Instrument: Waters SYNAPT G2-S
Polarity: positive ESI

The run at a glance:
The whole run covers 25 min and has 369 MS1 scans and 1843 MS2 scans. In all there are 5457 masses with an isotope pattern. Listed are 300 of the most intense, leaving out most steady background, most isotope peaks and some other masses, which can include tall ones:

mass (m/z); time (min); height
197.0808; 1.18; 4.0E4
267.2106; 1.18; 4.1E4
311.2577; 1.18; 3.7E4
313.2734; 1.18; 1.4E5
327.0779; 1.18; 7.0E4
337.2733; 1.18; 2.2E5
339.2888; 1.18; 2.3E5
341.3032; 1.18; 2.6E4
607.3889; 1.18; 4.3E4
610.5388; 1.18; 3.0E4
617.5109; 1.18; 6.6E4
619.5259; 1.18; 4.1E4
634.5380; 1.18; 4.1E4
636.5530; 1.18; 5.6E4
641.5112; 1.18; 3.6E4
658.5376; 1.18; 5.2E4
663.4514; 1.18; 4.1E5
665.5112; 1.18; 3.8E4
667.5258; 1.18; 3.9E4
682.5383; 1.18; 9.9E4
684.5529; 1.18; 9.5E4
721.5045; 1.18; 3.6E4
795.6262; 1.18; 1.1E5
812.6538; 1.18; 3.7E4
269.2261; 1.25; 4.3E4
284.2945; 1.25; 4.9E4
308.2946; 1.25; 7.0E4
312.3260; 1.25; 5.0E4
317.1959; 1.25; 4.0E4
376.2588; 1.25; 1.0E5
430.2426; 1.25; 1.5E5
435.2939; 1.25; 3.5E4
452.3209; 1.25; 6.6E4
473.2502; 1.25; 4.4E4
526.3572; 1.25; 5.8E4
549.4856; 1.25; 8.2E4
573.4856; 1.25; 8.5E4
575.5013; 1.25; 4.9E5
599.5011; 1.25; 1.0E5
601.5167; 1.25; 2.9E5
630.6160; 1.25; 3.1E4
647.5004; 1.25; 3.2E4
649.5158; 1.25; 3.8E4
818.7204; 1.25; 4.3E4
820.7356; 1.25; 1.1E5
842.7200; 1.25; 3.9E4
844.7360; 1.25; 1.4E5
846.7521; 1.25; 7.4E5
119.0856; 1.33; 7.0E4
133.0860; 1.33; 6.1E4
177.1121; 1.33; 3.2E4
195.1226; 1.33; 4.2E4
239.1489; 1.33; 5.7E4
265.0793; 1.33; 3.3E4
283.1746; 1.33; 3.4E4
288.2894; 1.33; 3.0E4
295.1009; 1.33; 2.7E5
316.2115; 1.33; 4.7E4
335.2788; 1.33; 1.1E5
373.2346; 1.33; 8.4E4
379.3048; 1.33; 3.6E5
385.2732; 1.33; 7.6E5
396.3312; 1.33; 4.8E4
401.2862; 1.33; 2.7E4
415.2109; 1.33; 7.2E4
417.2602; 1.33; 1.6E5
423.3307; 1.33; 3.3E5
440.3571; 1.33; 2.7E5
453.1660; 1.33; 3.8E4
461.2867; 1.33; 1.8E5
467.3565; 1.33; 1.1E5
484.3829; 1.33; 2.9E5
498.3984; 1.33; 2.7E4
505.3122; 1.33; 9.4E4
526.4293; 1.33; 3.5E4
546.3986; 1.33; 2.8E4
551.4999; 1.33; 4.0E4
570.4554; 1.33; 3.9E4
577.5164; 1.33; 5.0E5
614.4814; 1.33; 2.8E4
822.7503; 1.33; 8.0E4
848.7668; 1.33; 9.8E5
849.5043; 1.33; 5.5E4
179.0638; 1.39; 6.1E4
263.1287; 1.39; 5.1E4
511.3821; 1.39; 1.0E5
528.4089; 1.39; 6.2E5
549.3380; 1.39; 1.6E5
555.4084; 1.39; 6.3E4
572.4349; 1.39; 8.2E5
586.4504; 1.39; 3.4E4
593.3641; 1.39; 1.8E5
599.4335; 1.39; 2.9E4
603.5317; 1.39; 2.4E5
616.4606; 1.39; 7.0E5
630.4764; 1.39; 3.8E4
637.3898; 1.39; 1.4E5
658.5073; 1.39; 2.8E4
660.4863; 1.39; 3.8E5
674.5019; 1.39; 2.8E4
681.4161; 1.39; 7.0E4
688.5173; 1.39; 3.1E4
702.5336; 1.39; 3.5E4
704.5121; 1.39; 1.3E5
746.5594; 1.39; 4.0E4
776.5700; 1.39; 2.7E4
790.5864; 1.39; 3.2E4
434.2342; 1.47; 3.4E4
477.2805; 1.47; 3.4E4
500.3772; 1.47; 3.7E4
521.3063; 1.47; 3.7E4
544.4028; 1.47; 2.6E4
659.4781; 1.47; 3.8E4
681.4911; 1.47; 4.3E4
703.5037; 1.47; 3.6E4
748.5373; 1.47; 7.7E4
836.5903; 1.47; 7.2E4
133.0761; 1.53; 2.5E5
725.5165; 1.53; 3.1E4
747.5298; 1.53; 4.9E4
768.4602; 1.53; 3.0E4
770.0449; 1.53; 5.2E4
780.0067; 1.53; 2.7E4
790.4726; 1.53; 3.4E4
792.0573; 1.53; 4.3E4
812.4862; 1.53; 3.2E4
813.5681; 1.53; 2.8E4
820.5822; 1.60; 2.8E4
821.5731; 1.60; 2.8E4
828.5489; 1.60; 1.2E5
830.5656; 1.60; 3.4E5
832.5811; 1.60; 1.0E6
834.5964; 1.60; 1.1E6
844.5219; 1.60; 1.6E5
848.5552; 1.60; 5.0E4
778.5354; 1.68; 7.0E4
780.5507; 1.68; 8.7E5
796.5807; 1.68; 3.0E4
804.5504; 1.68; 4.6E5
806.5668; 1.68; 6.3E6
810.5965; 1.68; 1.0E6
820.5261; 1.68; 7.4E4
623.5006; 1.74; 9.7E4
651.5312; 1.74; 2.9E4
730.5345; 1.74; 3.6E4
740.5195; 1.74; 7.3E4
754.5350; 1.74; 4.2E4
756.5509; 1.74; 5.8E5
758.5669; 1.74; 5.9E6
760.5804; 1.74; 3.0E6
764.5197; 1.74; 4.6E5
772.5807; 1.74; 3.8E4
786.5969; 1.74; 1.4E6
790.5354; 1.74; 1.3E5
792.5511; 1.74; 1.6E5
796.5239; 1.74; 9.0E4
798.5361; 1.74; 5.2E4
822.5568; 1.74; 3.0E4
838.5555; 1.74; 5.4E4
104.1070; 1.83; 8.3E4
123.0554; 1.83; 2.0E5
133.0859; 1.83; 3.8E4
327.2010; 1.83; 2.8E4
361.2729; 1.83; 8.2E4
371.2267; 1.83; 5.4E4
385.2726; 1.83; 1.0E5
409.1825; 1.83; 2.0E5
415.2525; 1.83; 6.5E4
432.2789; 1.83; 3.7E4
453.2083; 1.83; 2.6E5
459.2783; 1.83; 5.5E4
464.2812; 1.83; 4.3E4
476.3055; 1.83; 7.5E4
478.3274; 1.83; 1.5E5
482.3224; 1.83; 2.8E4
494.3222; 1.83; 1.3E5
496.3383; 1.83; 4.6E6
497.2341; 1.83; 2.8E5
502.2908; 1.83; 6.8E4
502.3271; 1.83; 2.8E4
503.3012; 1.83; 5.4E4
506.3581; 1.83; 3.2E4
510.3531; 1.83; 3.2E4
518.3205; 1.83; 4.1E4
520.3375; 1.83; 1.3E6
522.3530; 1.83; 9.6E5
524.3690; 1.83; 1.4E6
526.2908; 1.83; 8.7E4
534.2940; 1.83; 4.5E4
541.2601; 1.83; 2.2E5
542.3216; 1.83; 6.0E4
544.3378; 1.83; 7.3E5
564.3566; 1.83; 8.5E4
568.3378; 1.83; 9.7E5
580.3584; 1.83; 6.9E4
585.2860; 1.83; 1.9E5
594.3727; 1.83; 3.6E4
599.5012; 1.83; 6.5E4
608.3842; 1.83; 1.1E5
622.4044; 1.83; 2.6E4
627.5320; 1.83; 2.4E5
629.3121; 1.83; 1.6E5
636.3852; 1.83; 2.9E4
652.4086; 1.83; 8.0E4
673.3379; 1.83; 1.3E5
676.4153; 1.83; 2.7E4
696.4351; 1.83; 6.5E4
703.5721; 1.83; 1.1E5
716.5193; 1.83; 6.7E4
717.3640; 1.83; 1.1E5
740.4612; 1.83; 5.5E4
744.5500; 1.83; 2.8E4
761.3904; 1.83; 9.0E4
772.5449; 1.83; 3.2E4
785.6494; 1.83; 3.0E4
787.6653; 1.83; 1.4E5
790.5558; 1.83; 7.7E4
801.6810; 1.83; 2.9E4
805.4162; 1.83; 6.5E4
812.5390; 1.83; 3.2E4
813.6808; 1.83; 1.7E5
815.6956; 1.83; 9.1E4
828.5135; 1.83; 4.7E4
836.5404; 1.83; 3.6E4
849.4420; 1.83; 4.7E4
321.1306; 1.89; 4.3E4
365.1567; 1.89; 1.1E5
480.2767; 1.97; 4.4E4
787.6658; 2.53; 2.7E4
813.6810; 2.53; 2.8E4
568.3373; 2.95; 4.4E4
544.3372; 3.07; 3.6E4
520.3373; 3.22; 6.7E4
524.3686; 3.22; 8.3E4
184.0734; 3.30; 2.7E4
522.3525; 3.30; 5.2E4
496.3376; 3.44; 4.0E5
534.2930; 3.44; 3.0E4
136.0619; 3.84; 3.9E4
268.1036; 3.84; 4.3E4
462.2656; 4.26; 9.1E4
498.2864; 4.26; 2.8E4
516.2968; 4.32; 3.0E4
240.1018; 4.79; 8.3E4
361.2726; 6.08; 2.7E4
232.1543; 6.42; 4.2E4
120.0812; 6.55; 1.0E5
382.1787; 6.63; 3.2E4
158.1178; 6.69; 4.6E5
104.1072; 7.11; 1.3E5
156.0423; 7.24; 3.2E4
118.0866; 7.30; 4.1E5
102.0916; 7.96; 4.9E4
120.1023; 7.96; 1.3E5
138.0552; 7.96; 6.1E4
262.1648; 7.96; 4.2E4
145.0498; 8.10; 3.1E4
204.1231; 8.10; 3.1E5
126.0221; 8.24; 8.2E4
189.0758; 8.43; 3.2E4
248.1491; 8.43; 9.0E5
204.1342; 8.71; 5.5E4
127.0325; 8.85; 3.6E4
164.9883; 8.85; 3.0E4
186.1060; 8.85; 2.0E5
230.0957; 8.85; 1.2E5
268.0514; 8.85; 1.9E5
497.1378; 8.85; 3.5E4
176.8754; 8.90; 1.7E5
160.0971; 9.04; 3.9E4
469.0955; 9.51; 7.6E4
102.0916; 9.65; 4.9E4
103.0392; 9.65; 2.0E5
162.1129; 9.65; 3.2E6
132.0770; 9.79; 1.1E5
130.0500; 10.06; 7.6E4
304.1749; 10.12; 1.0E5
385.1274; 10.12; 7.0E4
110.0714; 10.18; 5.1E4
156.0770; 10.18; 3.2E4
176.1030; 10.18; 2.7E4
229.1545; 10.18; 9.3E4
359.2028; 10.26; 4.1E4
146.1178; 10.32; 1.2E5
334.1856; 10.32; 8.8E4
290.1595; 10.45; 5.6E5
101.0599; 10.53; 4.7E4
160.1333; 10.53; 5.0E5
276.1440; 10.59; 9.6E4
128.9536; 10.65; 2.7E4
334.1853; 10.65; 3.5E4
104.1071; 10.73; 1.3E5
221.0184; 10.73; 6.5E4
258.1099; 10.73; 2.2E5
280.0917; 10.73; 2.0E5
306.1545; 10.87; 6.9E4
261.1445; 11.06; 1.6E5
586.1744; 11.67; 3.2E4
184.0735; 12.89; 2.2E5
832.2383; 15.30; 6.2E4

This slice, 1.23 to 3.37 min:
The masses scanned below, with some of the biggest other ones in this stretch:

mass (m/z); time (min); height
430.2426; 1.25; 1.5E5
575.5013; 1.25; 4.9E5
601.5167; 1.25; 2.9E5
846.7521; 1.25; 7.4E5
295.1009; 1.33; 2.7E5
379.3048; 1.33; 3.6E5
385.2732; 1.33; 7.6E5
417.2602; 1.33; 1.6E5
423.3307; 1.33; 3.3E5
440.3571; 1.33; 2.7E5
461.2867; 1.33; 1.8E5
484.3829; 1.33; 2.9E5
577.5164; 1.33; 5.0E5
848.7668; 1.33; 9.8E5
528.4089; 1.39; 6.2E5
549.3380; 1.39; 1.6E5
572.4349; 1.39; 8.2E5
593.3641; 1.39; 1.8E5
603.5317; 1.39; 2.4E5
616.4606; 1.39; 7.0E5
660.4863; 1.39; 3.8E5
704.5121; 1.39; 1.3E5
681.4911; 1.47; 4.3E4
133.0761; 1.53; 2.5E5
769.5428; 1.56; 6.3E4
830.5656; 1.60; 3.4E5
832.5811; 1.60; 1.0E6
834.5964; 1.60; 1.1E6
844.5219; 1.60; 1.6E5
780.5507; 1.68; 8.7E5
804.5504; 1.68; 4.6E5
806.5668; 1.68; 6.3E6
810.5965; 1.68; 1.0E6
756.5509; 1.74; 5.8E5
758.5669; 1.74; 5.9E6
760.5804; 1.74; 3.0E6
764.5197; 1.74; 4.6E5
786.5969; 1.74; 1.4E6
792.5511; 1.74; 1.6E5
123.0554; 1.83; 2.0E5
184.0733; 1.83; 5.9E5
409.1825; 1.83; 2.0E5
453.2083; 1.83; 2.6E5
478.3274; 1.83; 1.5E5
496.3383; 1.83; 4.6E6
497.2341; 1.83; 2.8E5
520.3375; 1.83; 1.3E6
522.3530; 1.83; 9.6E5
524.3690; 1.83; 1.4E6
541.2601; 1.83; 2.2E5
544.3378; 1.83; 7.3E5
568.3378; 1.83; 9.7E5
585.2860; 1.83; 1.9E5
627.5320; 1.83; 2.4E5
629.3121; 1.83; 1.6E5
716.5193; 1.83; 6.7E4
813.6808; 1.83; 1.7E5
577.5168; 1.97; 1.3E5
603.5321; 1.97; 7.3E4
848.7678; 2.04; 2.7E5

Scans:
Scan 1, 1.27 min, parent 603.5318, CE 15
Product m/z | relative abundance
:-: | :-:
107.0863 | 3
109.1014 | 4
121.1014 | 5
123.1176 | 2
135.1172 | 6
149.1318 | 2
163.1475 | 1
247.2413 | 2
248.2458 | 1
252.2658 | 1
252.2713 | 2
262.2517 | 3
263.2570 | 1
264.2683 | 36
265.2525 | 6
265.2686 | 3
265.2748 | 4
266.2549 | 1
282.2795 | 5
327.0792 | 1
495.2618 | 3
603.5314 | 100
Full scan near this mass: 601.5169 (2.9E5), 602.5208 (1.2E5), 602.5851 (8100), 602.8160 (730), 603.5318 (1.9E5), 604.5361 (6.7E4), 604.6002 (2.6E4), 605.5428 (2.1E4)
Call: Low-mass fragments fit 135.1172 C10H15+, 123.1176 C9H15+, 121.1014 C9H13+, 109.1014 C8H13+, 107.0863 C8H11+. No formula scored well. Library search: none.

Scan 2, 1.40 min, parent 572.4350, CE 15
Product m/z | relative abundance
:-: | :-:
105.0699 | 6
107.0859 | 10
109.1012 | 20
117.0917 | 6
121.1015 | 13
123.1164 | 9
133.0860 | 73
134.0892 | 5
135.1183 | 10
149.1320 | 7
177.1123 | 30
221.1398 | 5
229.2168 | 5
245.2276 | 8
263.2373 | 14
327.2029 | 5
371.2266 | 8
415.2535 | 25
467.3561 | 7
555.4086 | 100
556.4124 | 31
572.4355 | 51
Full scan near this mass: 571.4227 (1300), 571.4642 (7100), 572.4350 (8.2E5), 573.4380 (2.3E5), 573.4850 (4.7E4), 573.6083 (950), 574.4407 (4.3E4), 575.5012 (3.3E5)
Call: Ion formula probably C28H62NO10+. Confidence 0.58.
Candidates for C28H58O10 [M+NH4]+, with the chance of each:
  0.20 CCCCCCCCCCOCCOCCOCCOCCOCCOCCOCCOCCOCCO
  0.80 something else
Fragment ions:
  105.0699: C8H9+
  107.0859: C8H11+
  109.1012: C8H13+
  117.0917: C6H13O2+
  121.1015: C9H13+
  123.1164: C9H15+
  133.0860: C6H13O3+
  149.1320: C11H17+
  177.1123: C8H17O4+
  229.2168: C14H29O2+
  245.2276: C18H29+
  263.2373: C18H31O+
  327.2029: C14H31O8+
  415.2535: C18H39O10+
  572.4355: C28H62NO10+ precursor

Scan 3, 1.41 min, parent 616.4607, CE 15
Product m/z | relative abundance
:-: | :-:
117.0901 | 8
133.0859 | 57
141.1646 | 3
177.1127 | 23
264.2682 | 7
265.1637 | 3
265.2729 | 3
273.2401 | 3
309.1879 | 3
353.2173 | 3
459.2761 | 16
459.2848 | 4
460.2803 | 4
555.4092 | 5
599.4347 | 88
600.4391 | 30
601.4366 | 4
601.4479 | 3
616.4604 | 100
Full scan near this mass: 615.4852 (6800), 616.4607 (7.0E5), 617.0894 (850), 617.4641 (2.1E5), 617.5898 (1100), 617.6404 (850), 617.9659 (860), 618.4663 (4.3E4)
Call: C30H66NO11+; most likely C30H62O11 as [M+NH4]+. No structure assigned.

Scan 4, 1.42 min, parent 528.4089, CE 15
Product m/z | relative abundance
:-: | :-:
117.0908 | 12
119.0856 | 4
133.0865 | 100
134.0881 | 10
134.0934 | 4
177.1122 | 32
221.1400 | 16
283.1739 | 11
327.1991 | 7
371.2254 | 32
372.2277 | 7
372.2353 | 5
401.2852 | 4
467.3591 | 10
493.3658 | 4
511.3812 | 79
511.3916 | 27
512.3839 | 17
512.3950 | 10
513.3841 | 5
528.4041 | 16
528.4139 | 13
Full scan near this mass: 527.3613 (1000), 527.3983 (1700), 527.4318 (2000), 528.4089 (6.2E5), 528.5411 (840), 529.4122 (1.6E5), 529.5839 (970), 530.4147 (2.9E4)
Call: Ion formula probably C26H58NO9+. A better scan would help confirm this.

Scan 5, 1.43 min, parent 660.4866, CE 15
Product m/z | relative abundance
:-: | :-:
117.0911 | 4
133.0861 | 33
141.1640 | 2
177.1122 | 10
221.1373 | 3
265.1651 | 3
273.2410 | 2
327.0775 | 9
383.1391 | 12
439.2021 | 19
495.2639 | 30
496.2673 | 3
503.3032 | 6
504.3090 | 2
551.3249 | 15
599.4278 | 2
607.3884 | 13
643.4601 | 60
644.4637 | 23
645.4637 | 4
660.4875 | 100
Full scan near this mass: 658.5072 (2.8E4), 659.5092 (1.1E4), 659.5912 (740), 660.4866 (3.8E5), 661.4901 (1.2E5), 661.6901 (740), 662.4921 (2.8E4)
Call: Ion formula probably C32H70NO12+. The call may need more than this one scan.

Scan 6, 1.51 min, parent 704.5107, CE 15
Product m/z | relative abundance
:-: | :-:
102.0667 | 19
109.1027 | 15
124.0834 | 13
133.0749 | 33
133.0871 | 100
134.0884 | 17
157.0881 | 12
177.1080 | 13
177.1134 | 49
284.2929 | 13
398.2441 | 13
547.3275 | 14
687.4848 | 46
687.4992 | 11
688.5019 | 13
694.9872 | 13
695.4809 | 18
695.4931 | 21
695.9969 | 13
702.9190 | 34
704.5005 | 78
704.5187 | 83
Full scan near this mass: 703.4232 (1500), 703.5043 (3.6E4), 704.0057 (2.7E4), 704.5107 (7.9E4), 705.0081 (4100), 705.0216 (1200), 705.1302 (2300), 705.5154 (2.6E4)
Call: Ion formula C34H74NO13+; adduct and structure open. A better scan would help confirm this.

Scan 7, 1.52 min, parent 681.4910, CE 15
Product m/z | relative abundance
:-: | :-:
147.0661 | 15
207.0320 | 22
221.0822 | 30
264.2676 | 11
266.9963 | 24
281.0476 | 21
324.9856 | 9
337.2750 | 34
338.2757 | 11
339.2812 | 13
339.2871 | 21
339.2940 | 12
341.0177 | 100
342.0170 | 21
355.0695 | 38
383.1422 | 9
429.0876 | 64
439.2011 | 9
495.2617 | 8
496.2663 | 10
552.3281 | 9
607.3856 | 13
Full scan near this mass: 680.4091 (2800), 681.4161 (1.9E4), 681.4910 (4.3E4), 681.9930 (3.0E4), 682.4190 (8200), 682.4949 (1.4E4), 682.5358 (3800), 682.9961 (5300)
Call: No formula scored well. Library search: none. The spectrum may be mixed.

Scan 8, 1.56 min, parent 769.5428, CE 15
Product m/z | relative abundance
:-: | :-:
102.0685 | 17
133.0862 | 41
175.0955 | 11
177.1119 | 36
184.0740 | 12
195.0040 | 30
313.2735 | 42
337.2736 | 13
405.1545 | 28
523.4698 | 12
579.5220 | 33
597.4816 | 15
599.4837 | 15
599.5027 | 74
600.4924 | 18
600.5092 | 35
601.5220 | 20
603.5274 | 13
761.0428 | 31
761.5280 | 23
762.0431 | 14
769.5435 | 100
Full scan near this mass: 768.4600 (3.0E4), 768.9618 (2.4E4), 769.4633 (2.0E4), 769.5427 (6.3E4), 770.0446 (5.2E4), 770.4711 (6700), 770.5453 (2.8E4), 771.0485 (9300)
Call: Low-mass fragments fit 133.0862 C6H13O3+. Possible markers: 133.0862 (polyethylene glycol unit). No formula scored well. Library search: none. The spectrum may be mixed.

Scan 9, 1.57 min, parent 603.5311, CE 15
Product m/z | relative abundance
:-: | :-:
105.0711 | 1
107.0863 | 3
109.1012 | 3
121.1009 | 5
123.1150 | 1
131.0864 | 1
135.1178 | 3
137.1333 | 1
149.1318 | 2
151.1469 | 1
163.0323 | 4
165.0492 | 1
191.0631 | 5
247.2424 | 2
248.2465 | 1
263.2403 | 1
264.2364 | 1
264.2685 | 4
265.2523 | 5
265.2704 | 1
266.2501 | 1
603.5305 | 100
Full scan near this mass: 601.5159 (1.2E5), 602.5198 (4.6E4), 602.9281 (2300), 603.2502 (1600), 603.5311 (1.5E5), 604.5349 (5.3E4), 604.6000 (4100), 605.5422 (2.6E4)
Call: Low-mass fragments fit 137.1333 C10H17+, 121.1009 C9H13+, 109.1012 C8H13+, 107.0863 C8H11+. No formula scored well. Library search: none.

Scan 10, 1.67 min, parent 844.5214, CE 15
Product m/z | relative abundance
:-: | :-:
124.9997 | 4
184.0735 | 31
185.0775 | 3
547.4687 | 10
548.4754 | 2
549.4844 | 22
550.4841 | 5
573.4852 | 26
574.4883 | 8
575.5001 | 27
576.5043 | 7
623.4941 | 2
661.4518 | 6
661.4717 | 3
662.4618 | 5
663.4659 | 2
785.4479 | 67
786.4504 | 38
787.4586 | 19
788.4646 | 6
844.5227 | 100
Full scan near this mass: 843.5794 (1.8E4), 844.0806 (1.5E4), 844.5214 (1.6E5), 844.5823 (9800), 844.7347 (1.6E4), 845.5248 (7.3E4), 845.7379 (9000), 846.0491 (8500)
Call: Ion formula probably C46H80KNO8P+. This ion alone may not settle the call.

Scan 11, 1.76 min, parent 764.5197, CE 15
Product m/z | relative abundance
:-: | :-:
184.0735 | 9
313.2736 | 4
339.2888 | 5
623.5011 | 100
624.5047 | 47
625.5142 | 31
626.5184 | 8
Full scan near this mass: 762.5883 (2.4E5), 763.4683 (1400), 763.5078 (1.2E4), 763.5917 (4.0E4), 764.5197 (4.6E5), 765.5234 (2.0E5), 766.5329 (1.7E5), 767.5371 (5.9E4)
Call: Ion formula C43H75NO8P+; adduct and structure open.

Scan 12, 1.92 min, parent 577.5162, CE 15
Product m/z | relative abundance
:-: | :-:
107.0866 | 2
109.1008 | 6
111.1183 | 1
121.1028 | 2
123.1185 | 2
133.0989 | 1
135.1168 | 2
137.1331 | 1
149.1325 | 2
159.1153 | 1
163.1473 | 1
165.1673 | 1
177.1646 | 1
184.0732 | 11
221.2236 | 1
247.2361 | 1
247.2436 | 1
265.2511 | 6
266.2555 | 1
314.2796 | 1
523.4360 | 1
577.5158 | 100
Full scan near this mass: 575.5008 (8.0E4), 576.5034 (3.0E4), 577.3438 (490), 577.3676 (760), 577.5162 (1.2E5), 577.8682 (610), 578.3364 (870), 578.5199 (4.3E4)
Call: Low-mass fragments fit 149.1325 C11H17+, 137.1331 C10H17+, 135.1168 C10H15+, 109.1008 C8H13+. No formula scored well. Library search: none.

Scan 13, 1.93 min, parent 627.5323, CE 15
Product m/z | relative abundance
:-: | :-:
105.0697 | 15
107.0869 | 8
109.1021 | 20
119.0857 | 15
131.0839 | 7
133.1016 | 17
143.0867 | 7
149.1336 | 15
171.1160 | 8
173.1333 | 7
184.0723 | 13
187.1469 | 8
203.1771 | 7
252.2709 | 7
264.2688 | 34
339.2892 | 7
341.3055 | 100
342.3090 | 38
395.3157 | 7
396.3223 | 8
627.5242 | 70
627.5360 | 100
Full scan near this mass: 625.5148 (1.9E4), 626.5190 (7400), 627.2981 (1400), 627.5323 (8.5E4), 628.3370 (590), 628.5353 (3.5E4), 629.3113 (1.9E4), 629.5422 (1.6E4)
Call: Low-mass fragments fit 173.1333 C13H17+, 133.1016 C10H13+, 119.0857 C9H11+, 105.0697 C8H9+. No formula scored well. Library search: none.

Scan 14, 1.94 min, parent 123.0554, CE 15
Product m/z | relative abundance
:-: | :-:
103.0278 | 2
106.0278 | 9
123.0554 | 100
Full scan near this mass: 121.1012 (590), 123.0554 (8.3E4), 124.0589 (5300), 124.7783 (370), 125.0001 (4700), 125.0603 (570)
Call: Ion formula C6H7N2O+; adduct and structure open. A better scan would help confirm this.

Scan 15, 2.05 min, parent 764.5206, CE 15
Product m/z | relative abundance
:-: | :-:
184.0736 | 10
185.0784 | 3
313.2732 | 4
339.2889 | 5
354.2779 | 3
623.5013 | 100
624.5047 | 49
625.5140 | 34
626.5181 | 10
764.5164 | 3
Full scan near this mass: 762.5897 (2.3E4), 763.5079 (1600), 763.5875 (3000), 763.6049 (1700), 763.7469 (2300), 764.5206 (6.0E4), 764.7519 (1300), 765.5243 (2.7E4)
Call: Ion formula C43H75NO8P+; adduct and structure open.

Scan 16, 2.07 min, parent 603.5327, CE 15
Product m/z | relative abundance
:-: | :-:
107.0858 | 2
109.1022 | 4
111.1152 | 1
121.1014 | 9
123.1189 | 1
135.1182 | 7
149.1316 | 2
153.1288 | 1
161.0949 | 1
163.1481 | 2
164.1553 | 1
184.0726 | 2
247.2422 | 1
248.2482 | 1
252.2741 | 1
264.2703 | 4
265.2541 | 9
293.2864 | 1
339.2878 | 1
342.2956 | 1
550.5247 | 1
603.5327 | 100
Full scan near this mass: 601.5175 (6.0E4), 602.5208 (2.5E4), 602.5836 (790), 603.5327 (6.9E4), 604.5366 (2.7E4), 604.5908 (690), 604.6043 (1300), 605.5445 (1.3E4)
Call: Low-mass fragments fit 163.1481 C12H19+, 121.1014 C9H13+, 107.0858 C8H11+. No formula scored well. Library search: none.

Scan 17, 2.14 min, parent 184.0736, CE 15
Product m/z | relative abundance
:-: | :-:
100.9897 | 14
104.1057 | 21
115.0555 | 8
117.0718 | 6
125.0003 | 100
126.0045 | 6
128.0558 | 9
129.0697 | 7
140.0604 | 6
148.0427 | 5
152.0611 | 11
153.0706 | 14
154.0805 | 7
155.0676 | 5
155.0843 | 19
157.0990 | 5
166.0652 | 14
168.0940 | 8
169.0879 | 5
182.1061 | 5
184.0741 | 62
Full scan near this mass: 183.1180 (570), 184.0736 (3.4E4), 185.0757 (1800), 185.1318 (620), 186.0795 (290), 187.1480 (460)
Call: Elutes with scan 15, whose fragments include this mass, so it may be a piece formed before the scan. Without that clue: Losses from the precursor: H2O to 166.0652, C3H9N to 125.0003. Low-mass fragments fit 129.0697 C10H9+. No formula scored well. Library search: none.

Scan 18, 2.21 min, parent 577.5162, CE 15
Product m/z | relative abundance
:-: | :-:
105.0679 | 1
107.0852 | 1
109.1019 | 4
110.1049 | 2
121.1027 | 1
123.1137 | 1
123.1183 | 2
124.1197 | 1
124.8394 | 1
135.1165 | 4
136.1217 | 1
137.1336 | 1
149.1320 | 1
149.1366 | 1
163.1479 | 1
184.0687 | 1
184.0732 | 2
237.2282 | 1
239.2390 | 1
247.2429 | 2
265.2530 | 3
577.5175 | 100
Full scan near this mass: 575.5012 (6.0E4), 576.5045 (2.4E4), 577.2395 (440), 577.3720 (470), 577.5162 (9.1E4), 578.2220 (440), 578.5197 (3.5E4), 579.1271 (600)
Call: Tentative formulas, best first: C37H69O4+ 0.78. Top candidate: [M+H]+ of C37H68O4. Assuming C37H69O4+: fragments: 265.2530 C18H33O+, 247.2429 C18H31+, 163.1479 C12H19+, 149.1320 C11H17+, 137.1336 C10H17+, 135.1165 C10H15+, 109.1019 C8H13+, 107.0852 C8H11+. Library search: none.

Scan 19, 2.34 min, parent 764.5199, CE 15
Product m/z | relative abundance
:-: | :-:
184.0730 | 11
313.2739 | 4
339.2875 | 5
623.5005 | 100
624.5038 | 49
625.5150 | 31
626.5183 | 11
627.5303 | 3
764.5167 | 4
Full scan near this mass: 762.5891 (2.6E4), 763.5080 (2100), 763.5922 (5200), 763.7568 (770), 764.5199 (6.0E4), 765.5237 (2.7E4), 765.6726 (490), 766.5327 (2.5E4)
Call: Ion formula C43H75NO8P+; adduct and structure open.

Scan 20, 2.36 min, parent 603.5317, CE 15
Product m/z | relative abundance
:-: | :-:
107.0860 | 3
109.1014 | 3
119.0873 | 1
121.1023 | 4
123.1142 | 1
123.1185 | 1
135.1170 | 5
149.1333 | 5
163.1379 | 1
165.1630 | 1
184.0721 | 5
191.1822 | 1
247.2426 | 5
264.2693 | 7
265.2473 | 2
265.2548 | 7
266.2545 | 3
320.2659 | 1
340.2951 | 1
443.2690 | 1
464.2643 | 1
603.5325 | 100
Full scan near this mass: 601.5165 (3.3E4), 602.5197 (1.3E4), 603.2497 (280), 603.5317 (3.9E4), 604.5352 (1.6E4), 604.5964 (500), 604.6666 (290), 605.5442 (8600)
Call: Low-mass fragments fit 149.1333 C11H17+, 135.1170 C10H15+, 109.1014 C8H13+, 107.0860 C8H11+. No formula scored well. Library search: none.

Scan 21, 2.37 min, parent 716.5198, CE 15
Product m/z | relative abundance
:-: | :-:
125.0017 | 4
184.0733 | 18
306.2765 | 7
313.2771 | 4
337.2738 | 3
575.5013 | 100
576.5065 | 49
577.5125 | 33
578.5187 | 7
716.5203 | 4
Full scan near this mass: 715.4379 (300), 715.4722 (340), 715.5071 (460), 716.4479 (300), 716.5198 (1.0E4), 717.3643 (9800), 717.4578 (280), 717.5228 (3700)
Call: Ion formula C39H75NO8P+; adduct and structure open.

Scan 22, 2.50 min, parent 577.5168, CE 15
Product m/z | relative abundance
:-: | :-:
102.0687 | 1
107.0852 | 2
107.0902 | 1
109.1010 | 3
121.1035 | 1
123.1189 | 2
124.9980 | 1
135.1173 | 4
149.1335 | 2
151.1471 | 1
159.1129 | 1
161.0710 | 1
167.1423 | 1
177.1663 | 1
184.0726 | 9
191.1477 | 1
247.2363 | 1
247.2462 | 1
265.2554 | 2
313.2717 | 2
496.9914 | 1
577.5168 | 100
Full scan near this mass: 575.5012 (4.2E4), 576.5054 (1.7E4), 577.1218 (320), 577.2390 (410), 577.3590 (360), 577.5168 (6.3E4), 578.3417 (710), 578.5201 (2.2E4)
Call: Low-mass fragments fit 159.1129 C7H15N2O2+, 135.1173 C10H15+, 109.1010 C8H13+, 107.0852 C8H11+. No formula scored well. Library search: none.

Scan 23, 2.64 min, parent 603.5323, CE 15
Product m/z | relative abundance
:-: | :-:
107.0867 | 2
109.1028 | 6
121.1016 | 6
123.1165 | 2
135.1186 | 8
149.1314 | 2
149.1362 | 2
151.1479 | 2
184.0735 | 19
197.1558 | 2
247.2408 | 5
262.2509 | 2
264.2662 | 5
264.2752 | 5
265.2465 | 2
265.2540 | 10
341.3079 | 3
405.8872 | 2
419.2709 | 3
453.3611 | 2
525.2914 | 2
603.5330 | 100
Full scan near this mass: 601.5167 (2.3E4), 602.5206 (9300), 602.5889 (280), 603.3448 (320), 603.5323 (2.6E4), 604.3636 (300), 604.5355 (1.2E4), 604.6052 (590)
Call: Low-mass fragments fit 151.1479 C11H19+, 123.1165 C9H15+, 121.1016 C9H13+. No formula scored well. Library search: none.

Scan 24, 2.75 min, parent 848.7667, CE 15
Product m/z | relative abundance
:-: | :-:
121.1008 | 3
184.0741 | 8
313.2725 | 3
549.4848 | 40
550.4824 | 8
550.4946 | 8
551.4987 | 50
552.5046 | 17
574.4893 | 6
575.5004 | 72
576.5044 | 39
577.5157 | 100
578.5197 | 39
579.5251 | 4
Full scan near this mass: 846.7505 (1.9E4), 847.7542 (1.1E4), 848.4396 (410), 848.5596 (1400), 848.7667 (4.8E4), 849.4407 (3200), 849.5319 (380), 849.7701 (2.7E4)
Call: Ion formula probably C53H102NO6+. The call may need more than this one scan.

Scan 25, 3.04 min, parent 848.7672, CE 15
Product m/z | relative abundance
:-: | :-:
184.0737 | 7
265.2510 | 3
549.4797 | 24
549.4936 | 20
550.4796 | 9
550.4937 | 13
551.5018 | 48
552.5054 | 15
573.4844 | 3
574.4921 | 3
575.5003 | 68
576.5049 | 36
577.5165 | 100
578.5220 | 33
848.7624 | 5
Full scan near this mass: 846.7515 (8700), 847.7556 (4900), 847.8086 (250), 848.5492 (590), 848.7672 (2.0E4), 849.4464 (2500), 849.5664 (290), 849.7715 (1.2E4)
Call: Ion formula probably C53H102NO6+. The call may need more than this one scan.

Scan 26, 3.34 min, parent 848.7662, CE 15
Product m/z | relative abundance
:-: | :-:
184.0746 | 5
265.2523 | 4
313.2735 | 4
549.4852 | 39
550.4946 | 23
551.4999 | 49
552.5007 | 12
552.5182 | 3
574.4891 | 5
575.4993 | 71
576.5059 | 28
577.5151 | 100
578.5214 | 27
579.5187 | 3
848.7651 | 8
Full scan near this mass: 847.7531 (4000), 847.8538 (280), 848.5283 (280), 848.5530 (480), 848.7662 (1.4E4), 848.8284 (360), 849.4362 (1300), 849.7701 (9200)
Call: Ion formula probably C53H102NO6+. The call may need more than this one scan.

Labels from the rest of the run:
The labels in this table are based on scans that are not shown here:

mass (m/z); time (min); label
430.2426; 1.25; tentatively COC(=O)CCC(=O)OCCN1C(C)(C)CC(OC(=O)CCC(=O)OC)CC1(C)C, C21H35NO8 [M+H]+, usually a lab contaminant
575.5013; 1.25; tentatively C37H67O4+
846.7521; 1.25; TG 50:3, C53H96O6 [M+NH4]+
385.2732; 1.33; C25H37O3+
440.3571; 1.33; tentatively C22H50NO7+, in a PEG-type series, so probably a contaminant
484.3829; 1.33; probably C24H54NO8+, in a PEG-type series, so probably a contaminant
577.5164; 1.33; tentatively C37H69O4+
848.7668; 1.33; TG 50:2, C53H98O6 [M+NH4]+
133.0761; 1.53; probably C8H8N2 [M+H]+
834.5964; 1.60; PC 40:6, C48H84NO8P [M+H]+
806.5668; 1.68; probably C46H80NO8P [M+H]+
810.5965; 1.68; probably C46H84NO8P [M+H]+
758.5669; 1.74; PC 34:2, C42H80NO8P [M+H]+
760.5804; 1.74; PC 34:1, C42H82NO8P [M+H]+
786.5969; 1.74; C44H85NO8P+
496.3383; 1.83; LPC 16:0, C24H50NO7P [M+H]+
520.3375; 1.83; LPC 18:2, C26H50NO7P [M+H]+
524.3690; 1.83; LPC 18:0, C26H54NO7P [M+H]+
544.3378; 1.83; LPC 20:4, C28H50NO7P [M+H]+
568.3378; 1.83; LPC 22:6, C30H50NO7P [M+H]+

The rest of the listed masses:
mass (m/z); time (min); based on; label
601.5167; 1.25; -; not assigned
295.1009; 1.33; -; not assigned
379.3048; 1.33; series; likely an ethoxylated polymer, in a series with steps of C2H4O
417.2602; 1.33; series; likely an ethoxylated polymer, in a series with steps of C2H4O
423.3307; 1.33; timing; probably [M+H]+ of the molecule that gives 440.3571 (tentatively C22H46O7), in a PEG-type series, so probably a contaminant
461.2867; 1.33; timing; probably [M+K]+ of the molecule that gives 440.3571 (tentatively C22H46O7), in a PEG-type series, so probably a contaminant
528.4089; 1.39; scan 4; tentatively C26H58NO9+, in a PEG-type series, so probably a contaminant
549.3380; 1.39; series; likely an ethoxylated polymer, in a series with steps of C2H4O
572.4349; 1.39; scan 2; tentatively C28H62NO10+, in a PEG-type series, so probably a contaminant
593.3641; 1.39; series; likely an ethoxylated polymer, in a series with steps of C2H4O
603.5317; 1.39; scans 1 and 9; not assigned
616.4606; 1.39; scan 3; probably C30H62O11 [M+NH4]+, in a PEG-type series, so probably a contaminant
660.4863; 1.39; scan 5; tentatively C32H70NO12+, in a PEG-type series, so probably a contaminant
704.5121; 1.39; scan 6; probably C34H74NO13+, in a PEG-type series, so probably a contaminant
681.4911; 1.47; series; likely an ethoxylated polymer, in a series with steps of C2H4O
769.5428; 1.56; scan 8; not assigned
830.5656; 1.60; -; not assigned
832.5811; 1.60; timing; probably [M+Na]+ of the molecule that gives 810.5965 (C46H84NO8P)
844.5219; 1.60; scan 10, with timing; probably [M+K]+ of the molecule that gives 806.5668 (C46H80NO8P)
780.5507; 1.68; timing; probably [M+Na]+ of the molecule that gives 758.5669 (PC 34:2)
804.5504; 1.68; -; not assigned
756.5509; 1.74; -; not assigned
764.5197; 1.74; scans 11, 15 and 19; probably C43H75NO8P+
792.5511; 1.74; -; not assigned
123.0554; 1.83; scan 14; probably C6H7N2O+
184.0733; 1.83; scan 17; not assigned
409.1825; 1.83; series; likely an ethoxylated polymer, in a series with steps of C2H4O
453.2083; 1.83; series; likely an ethoxylated polymer, in a series with steps of C2H4O
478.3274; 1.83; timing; probably [M+H-H2O]+ of the molecule that gives 496.3383 (LPC 16:0)
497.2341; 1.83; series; likely an ethoxylated polymer, in a series with steps of C2H4O
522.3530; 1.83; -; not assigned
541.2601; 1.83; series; likely an ethoxylated polymer, in a series with steps of C2H4O
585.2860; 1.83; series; likely an ethoxylated polymer, in a series with steps of C2H4O
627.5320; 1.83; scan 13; not assigned
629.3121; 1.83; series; likely an ethoxylated polymer, in a series with steps of C2H4O
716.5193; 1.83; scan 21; probably C39H75NO8P+
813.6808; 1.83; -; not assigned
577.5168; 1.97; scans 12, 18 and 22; not assigned
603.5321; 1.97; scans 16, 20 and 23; not assigned
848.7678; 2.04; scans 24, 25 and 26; tentatively C53H102NO6+

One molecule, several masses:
- At 1.33 min, 3 masses probably come from one molecule, C22H46O7, in a PEG-type series, so probably a contaminant: 440.3571 [M+NH4]+, 423.3307 [M+H]+ and 461.2867 [M+K]+.
- At 1.68 min, 2 masses probably come from one molecule, C46H80NO8P: 806.5668 [M+H]+ and 844.5219 [M+K]+.
- At 1.68 min, 2 masses probably come from one molecule, C46H84NO8P: 810.5965 [M+H]+ and 832.5811 [M+Na]+.
- At 1.74 min, 2 masses probably come from one molecule, PC 34:2 (C42H80NO8P): 758.5669 [M+H]+ and 780.5507 [M+Na]+.
- At 1.83 min, 2 masses probably come from one molecule, LPC 16:0 (C24H50NO7P): 496.3383 [M+H]+ and 478.3274 [M+H-H2O]+.